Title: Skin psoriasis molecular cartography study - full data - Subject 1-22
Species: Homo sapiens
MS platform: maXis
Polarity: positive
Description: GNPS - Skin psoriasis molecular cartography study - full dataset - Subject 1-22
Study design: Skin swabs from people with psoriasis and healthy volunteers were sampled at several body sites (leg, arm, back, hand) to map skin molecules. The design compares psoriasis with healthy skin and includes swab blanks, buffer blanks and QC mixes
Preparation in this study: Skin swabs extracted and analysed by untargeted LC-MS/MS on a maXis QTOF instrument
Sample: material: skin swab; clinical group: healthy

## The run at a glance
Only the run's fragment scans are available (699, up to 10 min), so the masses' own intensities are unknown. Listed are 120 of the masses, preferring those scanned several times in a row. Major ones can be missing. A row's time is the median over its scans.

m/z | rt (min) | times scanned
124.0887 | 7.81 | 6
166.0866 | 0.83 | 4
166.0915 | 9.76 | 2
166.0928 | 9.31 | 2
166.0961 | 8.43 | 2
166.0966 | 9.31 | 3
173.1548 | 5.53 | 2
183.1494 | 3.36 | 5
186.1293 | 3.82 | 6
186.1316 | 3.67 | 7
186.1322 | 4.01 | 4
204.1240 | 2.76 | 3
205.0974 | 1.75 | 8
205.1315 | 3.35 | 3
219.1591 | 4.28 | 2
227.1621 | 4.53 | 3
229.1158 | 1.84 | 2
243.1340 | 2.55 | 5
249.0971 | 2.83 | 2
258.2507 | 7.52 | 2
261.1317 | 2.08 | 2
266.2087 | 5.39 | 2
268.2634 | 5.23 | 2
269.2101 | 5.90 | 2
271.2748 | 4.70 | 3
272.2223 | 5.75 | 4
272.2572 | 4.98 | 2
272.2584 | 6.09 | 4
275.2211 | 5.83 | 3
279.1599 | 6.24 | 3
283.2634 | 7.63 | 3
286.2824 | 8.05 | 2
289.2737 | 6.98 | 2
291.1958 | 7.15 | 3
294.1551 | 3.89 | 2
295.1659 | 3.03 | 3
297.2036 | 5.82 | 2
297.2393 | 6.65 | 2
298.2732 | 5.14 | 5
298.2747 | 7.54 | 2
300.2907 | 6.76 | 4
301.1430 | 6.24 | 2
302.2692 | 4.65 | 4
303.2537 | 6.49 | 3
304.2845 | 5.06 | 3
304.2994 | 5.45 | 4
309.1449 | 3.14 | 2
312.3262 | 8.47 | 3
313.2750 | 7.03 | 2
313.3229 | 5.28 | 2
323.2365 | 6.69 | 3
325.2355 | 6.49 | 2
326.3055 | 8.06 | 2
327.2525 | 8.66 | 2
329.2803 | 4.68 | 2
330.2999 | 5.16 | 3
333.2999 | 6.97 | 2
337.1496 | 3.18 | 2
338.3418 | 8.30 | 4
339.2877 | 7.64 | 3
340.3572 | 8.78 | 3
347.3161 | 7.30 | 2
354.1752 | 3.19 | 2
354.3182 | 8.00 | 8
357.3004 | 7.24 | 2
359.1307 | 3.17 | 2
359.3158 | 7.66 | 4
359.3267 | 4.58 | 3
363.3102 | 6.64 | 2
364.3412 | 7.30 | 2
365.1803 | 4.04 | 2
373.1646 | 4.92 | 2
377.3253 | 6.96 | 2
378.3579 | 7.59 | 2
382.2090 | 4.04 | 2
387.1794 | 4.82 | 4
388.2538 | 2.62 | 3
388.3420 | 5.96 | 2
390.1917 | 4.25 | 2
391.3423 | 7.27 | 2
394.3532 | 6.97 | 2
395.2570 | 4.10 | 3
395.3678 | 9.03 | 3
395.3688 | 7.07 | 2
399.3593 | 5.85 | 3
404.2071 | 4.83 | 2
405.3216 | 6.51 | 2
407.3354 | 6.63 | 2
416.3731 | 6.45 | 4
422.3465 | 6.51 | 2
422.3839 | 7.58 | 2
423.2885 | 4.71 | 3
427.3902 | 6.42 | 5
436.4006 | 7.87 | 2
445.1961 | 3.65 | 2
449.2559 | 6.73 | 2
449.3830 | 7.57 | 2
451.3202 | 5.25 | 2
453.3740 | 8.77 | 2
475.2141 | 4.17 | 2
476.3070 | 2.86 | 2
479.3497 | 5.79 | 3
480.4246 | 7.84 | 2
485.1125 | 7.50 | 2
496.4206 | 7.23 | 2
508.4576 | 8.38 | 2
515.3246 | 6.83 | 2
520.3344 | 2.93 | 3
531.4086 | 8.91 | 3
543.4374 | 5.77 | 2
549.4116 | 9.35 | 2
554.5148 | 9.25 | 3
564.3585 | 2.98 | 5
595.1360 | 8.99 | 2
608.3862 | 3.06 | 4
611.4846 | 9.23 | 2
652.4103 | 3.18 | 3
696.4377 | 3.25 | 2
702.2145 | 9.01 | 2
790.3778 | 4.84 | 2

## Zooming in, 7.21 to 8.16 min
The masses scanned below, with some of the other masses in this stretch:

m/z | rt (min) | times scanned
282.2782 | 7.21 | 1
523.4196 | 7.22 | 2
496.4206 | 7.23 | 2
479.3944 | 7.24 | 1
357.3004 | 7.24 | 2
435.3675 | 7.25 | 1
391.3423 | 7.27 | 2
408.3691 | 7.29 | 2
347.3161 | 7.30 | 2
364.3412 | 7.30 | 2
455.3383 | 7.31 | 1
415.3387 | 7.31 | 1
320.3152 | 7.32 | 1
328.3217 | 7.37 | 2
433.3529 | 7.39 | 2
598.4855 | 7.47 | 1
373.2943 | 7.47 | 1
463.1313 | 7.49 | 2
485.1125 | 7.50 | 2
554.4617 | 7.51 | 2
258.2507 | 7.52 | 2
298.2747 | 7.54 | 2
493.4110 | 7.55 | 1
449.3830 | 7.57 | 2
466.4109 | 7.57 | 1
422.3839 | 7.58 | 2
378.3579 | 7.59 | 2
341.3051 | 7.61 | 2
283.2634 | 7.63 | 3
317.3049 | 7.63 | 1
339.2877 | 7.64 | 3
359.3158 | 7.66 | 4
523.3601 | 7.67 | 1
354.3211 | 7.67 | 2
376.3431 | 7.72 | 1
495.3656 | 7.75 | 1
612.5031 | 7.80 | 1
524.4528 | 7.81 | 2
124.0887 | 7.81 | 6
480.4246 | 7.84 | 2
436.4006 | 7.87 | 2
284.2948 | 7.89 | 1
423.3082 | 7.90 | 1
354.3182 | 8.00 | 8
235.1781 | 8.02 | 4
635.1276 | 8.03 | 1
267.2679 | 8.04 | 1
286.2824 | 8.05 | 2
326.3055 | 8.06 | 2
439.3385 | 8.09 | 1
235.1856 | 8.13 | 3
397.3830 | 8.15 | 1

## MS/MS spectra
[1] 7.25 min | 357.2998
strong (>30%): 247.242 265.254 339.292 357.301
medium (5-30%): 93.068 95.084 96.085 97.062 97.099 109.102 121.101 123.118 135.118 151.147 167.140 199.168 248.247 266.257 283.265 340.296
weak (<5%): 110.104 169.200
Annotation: Likely formula C21H40O4 ([M+H]+, ion C21H41O4+).
Assigned peaks:
357.301 C21H41O4+ precursor
283.265 C18H35O2+
265.254 C18H33O+
247.242 C18H31+
199.168 C12H23O2+
135.118 C10H15+
121.101 C9H13+
109.102 C8H13+
95.084 C7H11+

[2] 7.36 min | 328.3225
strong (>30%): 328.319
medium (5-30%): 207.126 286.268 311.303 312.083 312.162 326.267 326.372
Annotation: The ion is C20H42NO2+. This scan alone may not settle the call.

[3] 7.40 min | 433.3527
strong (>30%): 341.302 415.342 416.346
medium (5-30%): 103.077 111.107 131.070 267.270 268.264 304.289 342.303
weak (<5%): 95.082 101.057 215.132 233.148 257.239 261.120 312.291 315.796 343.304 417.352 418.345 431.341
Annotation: Tentatively 3-(2,3-Dihydroxypropoxy)-2-hydroxypropyl stearate, CCCCCCCCCCCCCCCCCC(=O)OCC(O)COCC(O)CO or a related isomer (C24H48O6, [M+H]+).
Structure candidates for C24H48O6 [M+H]+, most likely first:
3-(2,3-Dihydroxypropoxy)-2-hydroxypropyl stearate, CCCCCCCCCCCCCCCCCC(=O)OCC(O)COCC(O)CO: 0.34
CC(C)CCCCCCCCCCCCCCC(=O)OCC(O)COCC(O)CO: 0.11
[2-(2,3-dihydroxypropoxy)-3-hydroxypropyl] octadecanoate, CCCCCCCCCCCCCCCCCC(=O)OCC(CO)OCC(O)CO: 0.03
not listed: 0.52
Assigned peaks:
415.342 C24H47O5+
341.302 C21H41O3+
267.270 C18H35O+
131.070 C6H11O3+

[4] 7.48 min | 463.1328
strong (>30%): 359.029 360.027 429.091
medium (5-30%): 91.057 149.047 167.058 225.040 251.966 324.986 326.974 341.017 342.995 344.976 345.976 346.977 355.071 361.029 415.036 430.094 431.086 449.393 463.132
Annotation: Reads as siloxane background ion.

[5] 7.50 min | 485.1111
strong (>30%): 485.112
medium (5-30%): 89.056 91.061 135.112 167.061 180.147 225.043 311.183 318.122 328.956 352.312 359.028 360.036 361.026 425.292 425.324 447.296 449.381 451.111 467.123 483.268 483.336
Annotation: Ion formula probably C20H24N4NaO5P2+.

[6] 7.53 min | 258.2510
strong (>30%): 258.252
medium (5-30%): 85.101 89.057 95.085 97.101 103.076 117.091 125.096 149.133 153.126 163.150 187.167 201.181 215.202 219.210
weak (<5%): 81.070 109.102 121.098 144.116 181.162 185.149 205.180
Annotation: No annotation.

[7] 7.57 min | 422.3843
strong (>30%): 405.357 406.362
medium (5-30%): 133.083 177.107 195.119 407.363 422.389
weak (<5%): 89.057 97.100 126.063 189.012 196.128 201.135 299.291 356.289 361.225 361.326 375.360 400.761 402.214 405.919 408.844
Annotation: Likely formula C23H48O5 ([M+NH4]+, ion C23H52NO5+). This scan alone may not settle the call.
Structure candidates for C23H48O5 [M+NH4]+, most likely first:
2-[2-[2-(2-pentadecoxyethoxy)ethoxy]ethoxy]ethanol, CCCCCCCCCCCCCCCOCCOCCOCCOCCO: 0.24
not listed: 0.76
Assigned peaks:
405.357 C23H49O5+

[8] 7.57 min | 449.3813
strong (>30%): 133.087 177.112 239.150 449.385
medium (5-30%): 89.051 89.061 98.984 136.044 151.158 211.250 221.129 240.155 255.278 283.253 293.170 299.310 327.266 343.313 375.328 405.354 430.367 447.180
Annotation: Likely formula C25H52O6 ([M+H]+, ion C25H53O6+). This scan alone may not settle the call.
Structure candidates for C25H52O6 [M+H]+, most likely first:
CCCCCCCCCCCCCCCOCCOCCOCCOCCOCCO: 0.31
CCCCCCCCOCCOCCOCCOCCOCCOCCCCCCC: 0.10
CCCCCCCCCCOCCOCCOCCOCCOCCOCCCCC: 0.09
CCCCCCCCCCOCCOCCOCCOCCOCCOCC(C)CC: 0.03
not listed: 0.47
Assigned peaks:
449.385 C25H53O6+ precursor
405.354 C23H49O5+
239.150 C10H23O6+

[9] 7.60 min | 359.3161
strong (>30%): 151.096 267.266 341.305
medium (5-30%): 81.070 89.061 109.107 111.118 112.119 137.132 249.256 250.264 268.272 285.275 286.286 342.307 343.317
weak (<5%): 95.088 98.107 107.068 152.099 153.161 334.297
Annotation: Tentatively the lipid MG 18:0 (C21H42O4, [M+H]+).
Assigned peaks:
341.305 C21H41O3+
267.266 C18H35O+
249.256 C18H33+
151.096 C6H15O4+
137.132 C10H17+
111.118 C8H15+
81.070 C6H9+

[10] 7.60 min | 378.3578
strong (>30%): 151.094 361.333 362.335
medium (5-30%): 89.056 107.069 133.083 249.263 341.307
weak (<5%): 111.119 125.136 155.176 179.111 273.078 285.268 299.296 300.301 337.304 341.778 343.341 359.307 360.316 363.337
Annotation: Likely formula C21H44O4 ([M+NH4]+, ion C21H48NO4+). This scan alone may not settle the call.
Structure candidates for C21H44O4 [M+NH4]+, most likely first:
2-[2-(2-pentadecoxyethoxy)ethoxy]ethanol, CCCCCCCCCCCCCCCOCCOCCOCCO: 0.41
CCC(C)CCCCCCCCCCCOCCOCCOCCO (in silico): 0.03
not listed: 0.56
Assigned peaks:
361.333 C21H45O4+
299.296 C19H39O2+
107.069 C4H11O3+

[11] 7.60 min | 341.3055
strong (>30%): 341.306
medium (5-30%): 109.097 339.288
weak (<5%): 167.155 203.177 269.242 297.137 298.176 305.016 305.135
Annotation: Ion formula probably C21H41O3+. May be an in-source fragment.

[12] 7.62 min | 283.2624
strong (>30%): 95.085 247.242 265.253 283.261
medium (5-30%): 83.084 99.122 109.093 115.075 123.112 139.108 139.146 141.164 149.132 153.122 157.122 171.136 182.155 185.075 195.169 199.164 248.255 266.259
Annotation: The ion is C18H35O2+.

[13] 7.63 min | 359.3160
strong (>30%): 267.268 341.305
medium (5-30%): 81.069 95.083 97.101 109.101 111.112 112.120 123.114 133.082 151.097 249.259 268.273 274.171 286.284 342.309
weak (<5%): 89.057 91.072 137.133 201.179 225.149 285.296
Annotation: Tentatively the lipid MG 18:0 (C21H42O4, [M+H]+). This scan alone may not settle the call.
Assigned peaks:
341.305 C21H41O3+
267.268 C18H35O+
249.259 C18H33+
151.097 C6H15O4+
109.101 C8H13+
97.101 C7H13+
81.069 C6H9+

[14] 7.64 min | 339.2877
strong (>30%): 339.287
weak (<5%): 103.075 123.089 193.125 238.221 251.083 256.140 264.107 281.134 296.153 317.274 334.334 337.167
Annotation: Ion formula probably C21H39O3+. This scan alone may not settle the call.

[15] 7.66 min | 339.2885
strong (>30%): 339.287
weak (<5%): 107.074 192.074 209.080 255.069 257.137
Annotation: Ion formula probably C21H39O3+. This scan alone may not settle the call.

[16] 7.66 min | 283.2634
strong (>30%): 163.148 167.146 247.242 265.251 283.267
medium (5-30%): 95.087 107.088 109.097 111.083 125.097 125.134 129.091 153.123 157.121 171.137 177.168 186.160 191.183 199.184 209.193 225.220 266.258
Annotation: The ion is C18H35O2+. This scan alone may not settle the call.

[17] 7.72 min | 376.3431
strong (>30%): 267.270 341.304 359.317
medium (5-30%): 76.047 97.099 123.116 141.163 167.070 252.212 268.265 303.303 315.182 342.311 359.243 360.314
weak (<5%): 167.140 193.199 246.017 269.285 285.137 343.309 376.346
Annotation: Appears at about the same time as scan 9, and the two masses fit one molecule, C21H42O4, as [M+H]+ there and [M+NH4]+ here. Probably MG 18:0, C21H42O4, as [M+NH4]+.
Assigned peaks:
359.317 C21H43O4+
341.304 C21H41O3+
269.285 C18H37O+
267.270 C18H35O+
141.163 C10H21+
123.116 C9H15+

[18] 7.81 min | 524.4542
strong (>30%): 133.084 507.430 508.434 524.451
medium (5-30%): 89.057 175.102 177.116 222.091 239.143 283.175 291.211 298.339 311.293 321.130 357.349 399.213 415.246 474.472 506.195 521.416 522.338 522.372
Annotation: The ion is C28H62NO7+. This scan alone may not settle the call.

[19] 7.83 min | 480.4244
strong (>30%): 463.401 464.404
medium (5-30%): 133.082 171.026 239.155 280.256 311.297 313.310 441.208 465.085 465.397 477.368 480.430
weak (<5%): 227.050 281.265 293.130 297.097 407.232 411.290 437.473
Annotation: Likely formula C26H54O6 ([M+NH4]+, ion C26H58NO6+). Likely class: Organooxygen compounds. This scan alone may not settle the call.
Structure candidates for C26H54O6 [M+NH4]+, most likely first:
2-[2-[2-[2-(2-hexadecoxyethoxy)ethoxy]ethoxy]ethoxy]ethanol, CCCCCCCCCCCCCCCCOCCOCCOCCOCCOCCO: 0.42
not listed: 0.58
Assigned peaks:
480.430 C26H58NO6+ precursor
463.401 C26H55O6+

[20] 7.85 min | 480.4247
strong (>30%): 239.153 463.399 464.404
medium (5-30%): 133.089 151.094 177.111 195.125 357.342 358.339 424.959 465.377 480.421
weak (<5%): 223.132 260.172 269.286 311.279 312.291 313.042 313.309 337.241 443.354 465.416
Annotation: Likely formula C26H54O6 ([M+NH4]+, ion C26H58NO6+). Likely class: Organooxygen compounds.
Structure candidates for C26H54O6 [M+NH4]+, most likely first:
2-[2-[2-[2-(2-hexadecoxyethoxy)ethoxy]ethoxy]ethoxy]ethanol, CCCCCCCCCCCCCCCCOCCOCCOCCOCCOCCO: 0.46
not listed: 0.54
Assigned peaks:
480.421 C26H58NO6+ precursor
463.399 C26H55O6+

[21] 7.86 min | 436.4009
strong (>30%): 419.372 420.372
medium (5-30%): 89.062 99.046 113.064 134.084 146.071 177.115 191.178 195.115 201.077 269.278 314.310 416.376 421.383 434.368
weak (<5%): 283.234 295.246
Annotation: Likely formula C24H50O5 ([M+NH4]+, ion C24H54NO5+). This scan alone may not settle the call.
Structure candidates for C24H50O5 [M+NH4]+, most likely first:
2-[2-[2-(2-hexadecoxyethoxy)ethoxy]ethoxy]ethanol, CCCCCCCCCCCCCCCCOCCOCCOCCOCCO: 0.34
not listed: 0.66
Assigned peaks:
419.372 C24H51O5+
191.178 C14H23+

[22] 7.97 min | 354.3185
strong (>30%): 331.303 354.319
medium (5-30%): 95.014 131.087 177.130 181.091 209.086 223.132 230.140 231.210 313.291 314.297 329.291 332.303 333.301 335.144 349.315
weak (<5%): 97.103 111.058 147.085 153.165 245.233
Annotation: By mass alone: 131.087 C10H11+, 95.014 C5H3O2+.

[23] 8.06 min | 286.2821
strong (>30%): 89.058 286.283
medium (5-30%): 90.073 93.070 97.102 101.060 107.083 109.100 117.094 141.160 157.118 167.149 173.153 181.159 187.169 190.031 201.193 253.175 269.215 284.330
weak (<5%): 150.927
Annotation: No annotation.

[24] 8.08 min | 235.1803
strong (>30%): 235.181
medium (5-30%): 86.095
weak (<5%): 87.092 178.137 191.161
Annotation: Likely formula C14H22N2O ([M+H]+, ion C14H23N2O+).

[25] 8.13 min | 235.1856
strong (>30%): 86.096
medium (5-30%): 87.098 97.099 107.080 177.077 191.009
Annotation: Unassigned.

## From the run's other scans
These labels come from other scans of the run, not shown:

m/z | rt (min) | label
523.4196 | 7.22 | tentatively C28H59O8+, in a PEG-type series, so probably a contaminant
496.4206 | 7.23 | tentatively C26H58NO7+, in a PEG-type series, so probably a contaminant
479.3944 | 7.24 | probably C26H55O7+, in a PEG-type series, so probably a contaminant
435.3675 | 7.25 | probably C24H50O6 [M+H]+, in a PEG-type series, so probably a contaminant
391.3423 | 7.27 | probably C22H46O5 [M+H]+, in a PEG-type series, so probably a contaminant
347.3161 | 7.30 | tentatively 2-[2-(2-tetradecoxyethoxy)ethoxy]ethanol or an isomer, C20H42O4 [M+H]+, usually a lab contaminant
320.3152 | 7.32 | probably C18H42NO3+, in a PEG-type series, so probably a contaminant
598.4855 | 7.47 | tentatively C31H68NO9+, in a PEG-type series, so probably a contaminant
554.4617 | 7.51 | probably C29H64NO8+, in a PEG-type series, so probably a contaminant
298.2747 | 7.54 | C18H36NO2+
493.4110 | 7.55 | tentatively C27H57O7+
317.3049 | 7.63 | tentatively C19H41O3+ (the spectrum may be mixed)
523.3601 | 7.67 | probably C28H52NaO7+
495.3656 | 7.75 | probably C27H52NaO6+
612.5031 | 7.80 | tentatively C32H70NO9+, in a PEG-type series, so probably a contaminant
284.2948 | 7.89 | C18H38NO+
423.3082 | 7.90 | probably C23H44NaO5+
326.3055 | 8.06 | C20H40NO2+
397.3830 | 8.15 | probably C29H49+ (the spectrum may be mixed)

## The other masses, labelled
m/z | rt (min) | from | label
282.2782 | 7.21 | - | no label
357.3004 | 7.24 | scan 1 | probably C21H40O4 [M+H]+
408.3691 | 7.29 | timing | probably [M+NH4]+ of the molecule that gives 391.3423 (C22H46O5), in a PEG-type series, so probably a contaminant
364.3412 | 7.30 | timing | probably [M+NH4]+ of the molecule that gives 347.3161 (tentatively 2-[2-(2-tetradecoxyethoxy)ethoxy]ethanol or an isomer), usually a lab contaminant
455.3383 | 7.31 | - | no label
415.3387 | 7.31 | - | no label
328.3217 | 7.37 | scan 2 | probably C20H42NO2+
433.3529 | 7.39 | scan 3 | tentatively 3-(2,3-Dihydroxypropoxy)-2-hydroxypropyl stearate or an isomer, C24H48O6 [M+H]+, usually a lab contaminant
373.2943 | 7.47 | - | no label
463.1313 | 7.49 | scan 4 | probably a siloxane background ion
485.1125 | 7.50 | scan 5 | tentatively C20H24N4NaO5P2+
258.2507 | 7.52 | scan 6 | no label
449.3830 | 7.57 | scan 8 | probably C25H52O6 [M+H]+
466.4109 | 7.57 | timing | probably [M+NH4]+ of the molecule that gives 449.3830 (C25H52O6)
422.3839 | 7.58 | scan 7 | probably C23H48O5 [M+NH4]+, in a PEG-type series, so probably a contaminant
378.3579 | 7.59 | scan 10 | probably C21H44O4 [M+NH4]+, in a PEG-type series, so probably a contaminant
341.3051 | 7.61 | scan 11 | tentatively C21H41O3+
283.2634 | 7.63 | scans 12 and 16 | probably C18H35O2+
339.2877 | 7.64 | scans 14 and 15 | tentatively C21H39O3+
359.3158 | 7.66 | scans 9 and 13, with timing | probably [M+H]+ of the molecule that gives 376.3431 (likely MG 18:0)
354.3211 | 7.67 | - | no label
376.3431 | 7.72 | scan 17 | likely MG 18:0, C21H42O4 [M+NH4]+
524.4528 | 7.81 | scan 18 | probably C28H62NO7+, in a PEG-type series, so probably a contaminant
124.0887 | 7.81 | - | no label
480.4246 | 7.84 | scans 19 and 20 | probably C26H54O6 [M+NH4]+, in a PEG-type series, so probably a contaminant
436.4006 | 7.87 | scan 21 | probably C24H50O5 [M+NH4]+, in a PEG-type series, so probably a contaminant
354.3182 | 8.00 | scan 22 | no label
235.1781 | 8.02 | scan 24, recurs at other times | probably C14H22N2O [M+H]+ (perhaps background, or a peak's tail)
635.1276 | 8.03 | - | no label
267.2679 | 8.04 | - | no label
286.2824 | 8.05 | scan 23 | no label
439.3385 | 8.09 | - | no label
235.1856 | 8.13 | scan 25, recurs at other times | no label (perhaps background, or a peak's tail)

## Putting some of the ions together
- At 7.27 min, 2 masses probably come from one molecule, C22H46O5, in a PEG-type series, so probably a contaminant: 391.3423 [M+H]+ and 408.3691 [M+NH4]+.
- At 7.30 min, 2 masses probably come from one molecule, tentatively 2-[2-(2-tetradecoxyethoxy)ethoxy]ethanol or an isomer (C20H42O4), usually a lab contaminant: 347.3161 [M+H]+ and 364.3412 [M+NH4]+.
- At 7.57 min, 2 masses probably come from one molecule, C25H52O6: 449.3830 [M+H]+ and 466.4109 [M+NH4]+.
- At 7.72 min, 2 masses probably come from one molecule, likely MG 18:0 (C21H42O4): 376.3431 [M+NH4]+ and 359.3158 [M+H]+.